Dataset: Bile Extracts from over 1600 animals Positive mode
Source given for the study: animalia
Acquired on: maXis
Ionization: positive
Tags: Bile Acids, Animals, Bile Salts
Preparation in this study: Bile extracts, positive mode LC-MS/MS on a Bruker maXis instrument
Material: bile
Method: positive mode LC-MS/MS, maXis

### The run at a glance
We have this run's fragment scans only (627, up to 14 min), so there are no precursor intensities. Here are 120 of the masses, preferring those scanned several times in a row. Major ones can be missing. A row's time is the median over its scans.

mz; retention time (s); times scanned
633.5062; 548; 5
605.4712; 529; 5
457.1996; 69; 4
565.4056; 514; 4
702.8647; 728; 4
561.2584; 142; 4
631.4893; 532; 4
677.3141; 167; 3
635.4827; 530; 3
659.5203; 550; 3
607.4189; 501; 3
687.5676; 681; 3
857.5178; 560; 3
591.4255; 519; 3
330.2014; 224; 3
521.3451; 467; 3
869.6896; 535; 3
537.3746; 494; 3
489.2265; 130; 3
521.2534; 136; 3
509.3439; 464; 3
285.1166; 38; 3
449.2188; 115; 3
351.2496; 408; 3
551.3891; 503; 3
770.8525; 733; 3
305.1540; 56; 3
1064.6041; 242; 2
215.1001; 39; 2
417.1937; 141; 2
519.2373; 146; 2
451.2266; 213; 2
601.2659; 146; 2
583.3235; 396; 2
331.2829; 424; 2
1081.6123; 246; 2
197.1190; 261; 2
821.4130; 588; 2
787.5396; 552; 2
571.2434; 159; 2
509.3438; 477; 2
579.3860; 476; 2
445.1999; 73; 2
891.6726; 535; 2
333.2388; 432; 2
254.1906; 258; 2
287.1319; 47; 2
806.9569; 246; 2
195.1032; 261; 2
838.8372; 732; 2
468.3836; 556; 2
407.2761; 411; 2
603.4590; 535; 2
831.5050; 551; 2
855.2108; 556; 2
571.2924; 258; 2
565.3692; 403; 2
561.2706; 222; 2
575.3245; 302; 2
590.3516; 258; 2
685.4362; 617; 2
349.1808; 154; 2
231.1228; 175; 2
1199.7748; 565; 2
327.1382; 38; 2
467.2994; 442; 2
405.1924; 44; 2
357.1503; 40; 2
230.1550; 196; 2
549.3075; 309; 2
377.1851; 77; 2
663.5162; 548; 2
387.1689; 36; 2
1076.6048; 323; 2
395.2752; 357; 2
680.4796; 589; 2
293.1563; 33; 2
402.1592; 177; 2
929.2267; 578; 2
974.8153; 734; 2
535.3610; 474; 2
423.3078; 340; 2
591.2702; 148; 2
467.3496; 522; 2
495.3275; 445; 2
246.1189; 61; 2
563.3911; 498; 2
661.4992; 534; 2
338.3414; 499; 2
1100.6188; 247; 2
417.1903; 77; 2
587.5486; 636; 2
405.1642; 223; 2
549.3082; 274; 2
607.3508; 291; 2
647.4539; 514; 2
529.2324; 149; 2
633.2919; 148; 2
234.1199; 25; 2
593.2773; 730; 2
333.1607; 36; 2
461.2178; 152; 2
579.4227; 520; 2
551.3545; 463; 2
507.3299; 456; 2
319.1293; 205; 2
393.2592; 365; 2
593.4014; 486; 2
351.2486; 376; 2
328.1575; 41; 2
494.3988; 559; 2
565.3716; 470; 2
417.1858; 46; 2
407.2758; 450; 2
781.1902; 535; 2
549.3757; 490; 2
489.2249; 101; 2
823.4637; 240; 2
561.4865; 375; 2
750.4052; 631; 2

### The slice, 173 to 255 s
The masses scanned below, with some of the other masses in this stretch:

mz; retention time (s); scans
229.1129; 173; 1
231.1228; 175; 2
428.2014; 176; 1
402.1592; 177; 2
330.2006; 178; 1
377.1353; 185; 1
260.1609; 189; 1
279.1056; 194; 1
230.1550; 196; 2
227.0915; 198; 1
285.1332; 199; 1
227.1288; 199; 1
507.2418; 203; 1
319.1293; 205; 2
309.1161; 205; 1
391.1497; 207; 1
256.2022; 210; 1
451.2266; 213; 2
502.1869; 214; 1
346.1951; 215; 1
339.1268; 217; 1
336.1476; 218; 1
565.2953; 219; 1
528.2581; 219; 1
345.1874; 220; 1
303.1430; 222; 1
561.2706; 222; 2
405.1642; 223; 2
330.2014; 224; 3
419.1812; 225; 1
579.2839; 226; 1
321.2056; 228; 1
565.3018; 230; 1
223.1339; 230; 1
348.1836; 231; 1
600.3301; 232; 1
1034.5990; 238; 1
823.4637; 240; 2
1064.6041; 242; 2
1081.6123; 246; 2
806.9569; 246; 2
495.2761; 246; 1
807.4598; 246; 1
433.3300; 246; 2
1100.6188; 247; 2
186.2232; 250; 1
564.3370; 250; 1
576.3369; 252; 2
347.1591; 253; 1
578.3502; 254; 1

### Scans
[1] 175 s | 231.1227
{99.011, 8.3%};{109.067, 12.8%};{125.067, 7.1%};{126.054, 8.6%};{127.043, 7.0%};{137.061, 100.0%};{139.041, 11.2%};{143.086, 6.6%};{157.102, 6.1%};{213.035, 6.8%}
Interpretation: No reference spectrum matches. Formula: undetermined. By mass alone: 157.102 C12H13+.

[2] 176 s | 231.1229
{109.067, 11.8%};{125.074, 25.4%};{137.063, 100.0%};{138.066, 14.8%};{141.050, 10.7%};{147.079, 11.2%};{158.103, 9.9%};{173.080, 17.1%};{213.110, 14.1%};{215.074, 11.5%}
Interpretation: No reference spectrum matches. Formula: undetermined.

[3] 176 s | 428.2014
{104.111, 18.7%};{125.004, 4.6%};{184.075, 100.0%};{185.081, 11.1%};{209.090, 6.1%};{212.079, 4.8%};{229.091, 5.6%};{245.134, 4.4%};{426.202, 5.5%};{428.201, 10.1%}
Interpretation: Probably LPC 9:1;O2, C17H34NO9P, as [M+H]+. This scan alone may not settle the call. (p = 0.72).
Annotated peaks: 184.075 C12H10NO+; 428.201 precursor

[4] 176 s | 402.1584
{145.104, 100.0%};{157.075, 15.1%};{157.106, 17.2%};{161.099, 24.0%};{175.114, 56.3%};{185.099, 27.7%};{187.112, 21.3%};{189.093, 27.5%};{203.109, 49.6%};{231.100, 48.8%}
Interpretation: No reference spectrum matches. Candidate ion formulas, none certain: C18H28NO7S+ 0.10.

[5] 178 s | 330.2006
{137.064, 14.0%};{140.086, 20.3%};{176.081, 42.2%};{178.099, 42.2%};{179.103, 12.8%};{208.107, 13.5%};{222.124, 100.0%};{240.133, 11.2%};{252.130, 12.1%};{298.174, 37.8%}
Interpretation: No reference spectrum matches. Candidate ion formulas, none certain: C15H28N3O5+ 0.13. Precursor loses CH4O to 298.174.

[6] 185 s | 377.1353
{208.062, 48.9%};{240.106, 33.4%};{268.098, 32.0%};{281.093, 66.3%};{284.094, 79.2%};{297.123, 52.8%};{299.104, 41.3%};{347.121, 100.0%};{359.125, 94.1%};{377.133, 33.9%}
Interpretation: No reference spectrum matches. Formula: undetermined. Precursor loses H2O to 359.125.

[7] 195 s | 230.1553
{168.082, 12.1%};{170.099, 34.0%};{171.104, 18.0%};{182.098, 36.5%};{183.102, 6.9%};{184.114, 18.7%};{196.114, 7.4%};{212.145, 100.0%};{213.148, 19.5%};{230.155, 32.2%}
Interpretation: C15H20NO+; most likely C15H19NO as [M+H]+. No structure assigned. (p = 0.88).
Annotated peaks: 168.082 C12H10N+; 196.114 C14H14N+; 212.145 C15H18N+ (H2O lost); 230.155 precursor

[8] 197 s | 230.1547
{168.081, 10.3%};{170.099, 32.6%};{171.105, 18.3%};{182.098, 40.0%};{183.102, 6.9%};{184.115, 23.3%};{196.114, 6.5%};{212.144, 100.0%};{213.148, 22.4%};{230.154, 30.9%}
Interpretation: C15H20NO+; most likely C15H19NO as [M+H]+. No structure assigned. (p = 0.87).
Annotated peaks: 168.081 C12H10N+; 212.144 C15H18N+ (H2O lost); 230.154 precursor

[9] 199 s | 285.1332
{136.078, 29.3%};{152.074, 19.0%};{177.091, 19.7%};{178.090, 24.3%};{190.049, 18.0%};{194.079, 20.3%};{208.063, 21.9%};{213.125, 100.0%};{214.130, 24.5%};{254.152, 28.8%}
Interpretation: The ion is C14H21O6+. This scan alone may not settle the call. Much of the strong signal is not assigned to this ion.

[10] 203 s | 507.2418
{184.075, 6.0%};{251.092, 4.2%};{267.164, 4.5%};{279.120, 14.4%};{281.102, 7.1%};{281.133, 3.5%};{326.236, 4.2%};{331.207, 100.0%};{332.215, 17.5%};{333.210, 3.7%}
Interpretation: Best ion formula, uncertain: C25H40NaO7S+. Another ion of the same compound would help confirm this. (p = 0.61).
Annotated peaks: 267.164 C12H27O4S+

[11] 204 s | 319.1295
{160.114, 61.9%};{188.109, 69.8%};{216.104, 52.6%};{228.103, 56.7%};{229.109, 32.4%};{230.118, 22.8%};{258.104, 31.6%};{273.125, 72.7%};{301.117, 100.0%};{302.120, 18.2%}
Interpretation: Best ion formula, uncertain: C16H19N2O5+. Another ion of the same compound would help confirm this.

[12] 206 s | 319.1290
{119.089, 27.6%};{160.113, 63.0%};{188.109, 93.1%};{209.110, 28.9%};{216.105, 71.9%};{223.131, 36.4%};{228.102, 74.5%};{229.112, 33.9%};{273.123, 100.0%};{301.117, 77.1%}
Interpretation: The ion is C16H19N2O5+. This scan alone may not settle the call.

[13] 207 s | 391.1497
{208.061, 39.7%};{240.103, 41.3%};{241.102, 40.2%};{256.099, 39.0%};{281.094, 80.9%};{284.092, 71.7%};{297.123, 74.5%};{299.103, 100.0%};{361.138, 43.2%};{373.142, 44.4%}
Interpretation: Best ion formula, uncertain: C19H28KO6+. Another ion of the same compound would help confirm this.

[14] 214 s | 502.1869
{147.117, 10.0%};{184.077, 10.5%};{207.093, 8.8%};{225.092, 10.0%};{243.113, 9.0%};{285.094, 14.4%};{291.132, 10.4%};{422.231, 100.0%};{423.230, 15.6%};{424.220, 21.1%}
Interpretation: Best ion formula, uncertain: C21H37KNO8S+. Another ion of the same compound would help confirm this. (p = 0.57).
Annotated peaks: 147.117 C11H15+; 184.077 C12H10NO+; 243.113 C14H20KO+; 291.132 C15H24KO3+; 422.231 C21H37KNO5+ (SO3 lost)

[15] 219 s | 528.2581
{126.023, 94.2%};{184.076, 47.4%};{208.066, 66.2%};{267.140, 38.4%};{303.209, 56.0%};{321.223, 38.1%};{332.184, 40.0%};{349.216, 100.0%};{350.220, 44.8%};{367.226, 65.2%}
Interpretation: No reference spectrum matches. Formula: undetermined.

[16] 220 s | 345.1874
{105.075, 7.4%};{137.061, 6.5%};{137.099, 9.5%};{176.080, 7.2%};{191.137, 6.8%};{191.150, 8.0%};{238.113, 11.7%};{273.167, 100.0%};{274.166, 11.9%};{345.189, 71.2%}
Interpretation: C15H30NaO7+; most likely C15H30O7 as [M+Na]+. No structure assigned. This scan alone may not settle the call. (p = 0.91).
Structure candidates for C15H30O7 [M+Na]+, most likely first: 20% CC(O)COC(C)COC(C)COC(C)COCCC(=O)O; 11% CC(O)COC(C)COC(C)COC(C)COC(C)C(=O)O (in silico); 6% CCCCOCCOCCOCCOCCOCCC(=O)O; 63% not listed

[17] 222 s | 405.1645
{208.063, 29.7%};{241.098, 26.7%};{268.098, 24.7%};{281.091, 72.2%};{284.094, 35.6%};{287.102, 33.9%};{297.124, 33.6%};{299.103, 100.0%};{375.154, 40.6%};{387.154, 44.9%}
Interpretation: Best ion formula, uncertain: C20H25N2O7+. (p = 0.63).
Annotated peaks: 241.098 C14H13N2O2+ (C6H12O5 lost); 268.098 C16H14NO3+ (C4H11NO4 lost); 287.102 C15H15N2O4+ (C5H10O3 lost); 297.124 C17H17N2O3+ (C3H8O4 lost); 299.103 C16H15N2O4+ (C4H10O3 lost); 375.154 C19H23N2O6+ (CH2O lost); 387.154 C20H23N2O6+ (H2O lost)

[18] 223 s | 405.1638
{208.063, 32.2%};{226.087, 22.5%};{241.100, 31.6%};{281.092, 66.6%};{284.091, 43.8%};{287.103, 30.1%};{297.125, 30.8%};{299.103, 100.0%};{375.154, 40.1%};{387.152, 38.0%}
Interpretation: Best ion formula, uncertain: C20H25N2O7+. (p = 0.63).
Annotated peaks: 226.087 C14H12NO2+ (C6H13NO5 lost); 241.100 C19H13+; 284.091 C16H14NO4+ (C4H11NO3 lost); 287.103 C15H15N2O4+ (C5H10O3 lost); 297.125 C17H17N2O3+ (C3H8O4 lost); 299.103 C16H15N2O4+ (C4H10O3 lost); 375.154 C19H23N2O6+ (CH2O lost); 387.152 C20H23N2O6+ (H2O lost)

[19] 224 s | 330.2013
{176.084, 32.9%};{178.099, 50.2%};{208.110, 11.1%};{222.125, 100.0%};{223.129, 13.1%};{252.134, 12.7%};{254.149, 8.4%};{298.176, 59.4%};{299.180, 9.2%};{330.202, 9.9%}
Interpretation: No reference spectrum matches. Candidate ion formulas, none certain: C15H28N3O5+ 0.15. Precursor loses CH4O to 298.176.

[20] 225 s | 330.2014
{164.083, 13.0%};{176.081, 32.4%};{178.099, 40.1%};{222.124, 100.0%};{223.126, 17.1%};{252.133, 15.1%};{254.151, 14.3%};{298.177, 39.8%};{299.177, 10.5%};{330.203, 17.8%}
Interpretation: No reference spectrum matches. Candidate ion formulas, none certain: C15H28N3O5+ 0.15. Precursor loses CH4O to 298.177.

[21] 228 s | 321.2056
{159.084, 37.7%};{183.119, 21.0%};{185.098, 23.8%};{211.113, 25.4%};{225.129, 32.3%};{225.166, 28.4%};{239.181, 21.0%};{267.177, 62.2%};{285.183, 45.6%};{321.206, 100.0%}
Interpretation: Best ion formula, uncertain: C19H29O4+.

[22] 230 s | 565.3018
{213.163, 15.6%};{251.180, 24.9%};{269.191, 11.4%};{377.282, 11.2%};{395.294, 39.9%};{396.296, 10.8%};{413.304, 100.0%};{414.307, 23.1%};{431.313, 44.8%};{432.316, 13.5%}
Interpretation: C27H49O10S+; most likely C27H48O10S as [M+H]+. No structure assigned. (p = 0.89). Likely class: Steroids and steroid derivatives.
Annotated peaks: 213.163 C16H21+; 395.294 C24H43O2S+ (C3H6O8 lost); 413.304 C24H45O3S+ (C3H4O7 lost)

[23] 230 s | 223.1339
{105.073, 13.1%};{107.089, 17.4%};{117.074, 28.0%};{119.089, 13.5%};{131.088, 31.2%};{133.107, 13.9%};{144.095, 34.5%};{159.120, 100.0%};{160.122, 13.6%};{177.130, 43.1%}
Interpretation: Best ion formula, uncertain: C13H19O3+. Much of the strong signal is not assigned to this ion.

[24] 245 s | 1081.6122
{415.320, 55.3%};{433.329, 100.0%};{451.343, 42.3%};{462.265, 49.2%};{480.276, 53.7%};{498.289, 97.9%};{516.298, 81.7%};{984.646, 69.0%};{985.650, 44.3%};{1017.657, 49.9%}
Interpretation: C54H94N2NaO14S2+; most likely C27H47NO7S as [2M+Na]+. No structure assigned. Another ion of the same compound would help confirm this. (p = 0.78).
Annotated peaks: 985.650 C54H94N2NaO10S+ (O4S lost); 1017.657 C54H94N2NaO14+ (S2 lost)

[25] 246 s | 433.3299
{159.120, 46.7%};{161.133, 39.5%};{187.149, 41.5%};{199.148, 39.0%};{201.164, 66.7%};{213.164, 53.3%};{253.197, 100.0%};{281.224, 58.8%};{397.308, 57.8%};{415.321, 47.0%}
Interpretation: The ion is C27H45O4+. Much of the strong signal is not assigned to this ion.

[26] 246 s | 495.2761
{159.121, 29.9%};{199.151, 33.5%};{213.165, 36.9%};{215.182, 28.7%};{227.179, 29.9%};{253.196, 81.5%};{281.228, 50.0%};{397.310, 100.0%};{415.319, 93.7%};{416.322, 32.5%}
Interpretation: C27H43O6S+; most likely C27H46O8S as [M+H-2H2O]+. No structure assigned. (p = 0.78). Likely class: Steroids and steroid derivatives.
Annotated peaks: 159.121 C9H19S+; 199.151 C12H23S+; 213.165 C16H21+; 215.182 C13H27S+; 227.179 C17H23+; 397.310 C27H41O2+ (H2O4S lost); 415.319 C27H43O3+ (SO3 lost)
Structure candidates for C27H46O8S [M+H-2H2O]+, most likely first: 8% CC(CCC1OCC1COS(=O)(=O)O)C1CCC2C3C(O)CC4CC(O)CCC4(C)C3CC(O)C12C (in silico); 3% CC(COS(=O)(=O)O)C(=O)CCC(C)C1CCC2C3C(O)CC4CC(O)CCC4(C)C3CC(O)C12C (in silico); 89% not listed

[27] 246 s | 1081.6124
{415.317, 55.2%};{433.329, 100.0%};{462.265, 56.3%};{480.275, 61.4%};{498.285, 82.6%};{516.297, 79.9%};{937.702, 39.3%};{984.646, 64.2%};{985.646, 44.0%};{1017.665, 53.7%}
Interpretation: C54H94N2NaO14S2+; most likely C27H47NO7S as [2M+Na]+. No structure assigned. (p = 0.81). Likely class: Steroids and steroid derivatives. Another ion of the same compound would help confirm this.
Annotated peaks: 1017.665 C54H94N2NaO14+ (S2 lost)

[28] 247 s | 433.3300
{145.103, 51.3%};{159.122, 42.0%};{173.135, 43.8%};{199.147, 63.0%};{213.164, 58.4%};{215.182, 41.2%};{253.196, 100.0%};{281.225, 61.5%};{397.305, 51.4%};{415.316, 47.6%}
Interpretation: The ion is C27H45O4+. This scan alone may not settle the call. Much of the strong signal is not assigned to this ion.

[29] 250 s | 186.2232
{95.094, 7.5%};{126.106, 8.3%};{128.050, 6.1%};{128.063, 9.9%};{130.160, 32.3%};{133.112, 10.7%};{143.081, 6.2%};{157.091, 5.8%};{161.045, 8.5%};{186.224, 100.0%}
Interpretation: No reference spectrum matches. Formula: undetermined. Precursor loses C4H8 to 130.160. By mass alone: 130.160 C8H20N+.

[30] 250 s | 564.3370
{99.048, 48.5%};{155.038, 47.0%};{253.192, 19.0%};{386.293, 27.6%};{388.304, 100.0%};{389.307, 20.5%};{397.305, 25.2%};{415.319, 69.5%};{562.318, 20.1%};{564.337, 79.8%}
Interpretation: C27H51N2O8S+; most likely C27H47NO8S as [M+NH4]+. No structure assigned. What was isolated is the M+1 isotope of that ion. (p = 0.72)

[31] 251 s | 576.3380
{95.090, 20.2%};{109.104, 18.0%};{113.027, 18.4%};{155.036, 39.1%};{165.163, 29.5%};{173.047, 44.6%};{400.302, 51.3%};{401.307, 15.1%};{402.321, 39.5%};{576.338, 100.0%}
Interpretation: Best ion formula, uncertain: C29H52NO8S+. What was isolated is the M+2 isotope of that ion. (p = 0.59)

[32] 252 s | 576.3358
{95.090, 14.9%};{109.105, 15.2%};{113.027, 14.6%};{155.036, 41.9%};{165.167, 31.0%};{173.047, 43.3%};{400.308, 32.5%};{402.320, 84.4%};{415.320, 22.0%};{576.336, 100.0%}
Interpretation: Best ion formula, uncertain: C29H52NO8S+. What was isolated is the M+2 isotope of that ion. (p = 0.71)

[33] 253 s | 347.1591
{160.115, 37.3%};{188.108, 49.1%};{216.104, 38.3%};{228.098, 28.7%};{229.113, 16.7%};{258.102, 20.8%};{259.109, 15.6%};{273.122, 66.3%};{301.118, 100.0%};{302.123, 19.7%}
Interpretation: C18H23N2O5+; most likely C18H22N2O5 as [M+H]+. No structure assigned. This scan alone may not settle the call. (p = 0.88).
Annotated peaks: 188.108 C12H14NO+ (C6H9NO4 lost); 216.104 C13H14NO2+ (C5H9NO3 lost); 259.109 C14H15N2O3+ (C4H8O2 lost); 273.122 C15H17N2O3+ (C3H6O2 lost); 301.118 C16H17N2O4+ (C2H6O lost)

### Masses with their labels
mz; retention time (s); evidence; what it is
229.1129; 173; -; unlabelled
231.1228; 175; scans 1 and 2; unlabelled
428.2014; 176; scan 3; likely LPC 9:1;O2, C17H34NO9P [M+H]+
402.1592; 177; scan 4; unlabelled
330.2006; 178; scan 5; unlabelled
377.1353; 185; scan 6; unlabelled
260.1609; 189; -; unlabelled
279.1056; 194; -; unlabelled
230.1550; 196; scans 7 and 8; probably C15H19NO [M+H]+
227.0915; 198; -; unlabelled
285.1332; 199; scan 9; probably C14H21O6+ (the spectrum may be mixed)
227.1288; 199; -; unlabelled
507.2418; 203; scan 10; tentatively C25H40NaO7S+
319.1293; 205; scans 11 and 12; tentatively C16H19N2O5+
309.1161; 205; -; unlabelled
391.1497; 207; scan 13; tentatively C19H28KO6+
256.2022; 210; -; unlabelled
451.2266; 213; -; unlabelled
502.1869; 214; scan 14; tentatively C21H37KNO8S+
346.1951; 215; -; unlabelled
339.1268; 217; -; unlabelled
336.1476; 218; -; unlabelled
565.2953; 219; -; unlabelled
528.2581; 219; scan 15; unlabelled
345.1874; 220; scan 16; probably C15H30O7 [M+Na]+
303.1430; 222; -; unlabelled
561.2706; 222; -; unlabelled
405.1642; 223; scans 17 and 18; tentatively C20H25N2O7+
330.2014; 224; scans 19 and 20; unlabelled
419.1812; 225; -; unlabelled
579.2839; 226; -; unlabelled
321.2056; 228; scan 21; tentatively C19H29O4+
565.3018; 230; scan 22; probably C27H48O10S [M+H]+
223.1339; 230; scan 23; tentatively C13H19O3+ (the spectrum may be mixed)
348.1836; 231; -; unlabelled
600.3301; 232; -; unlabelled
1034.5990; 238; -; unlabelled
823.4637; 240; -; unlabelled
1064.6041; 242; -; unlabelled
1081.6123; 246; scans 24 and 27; probably C27H47NO7S [2M+Na]+
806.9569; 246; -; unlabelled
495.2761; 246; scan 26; probably C27H46O8S [M+H-2H2O]+
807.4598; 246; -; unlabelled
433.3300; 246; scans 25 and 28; probably C27H45O4+ (the spectrum may be mixed)
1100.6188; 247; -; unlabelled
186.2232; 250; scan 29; unlabelled
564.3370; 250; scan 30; perhaps an isotope peak of C27H51N2O8S+
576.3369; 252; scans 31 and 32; perhaps an isotope peak of C29H52NO8S+
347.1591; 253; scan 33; probably C18H22N2O5 [M+H]+
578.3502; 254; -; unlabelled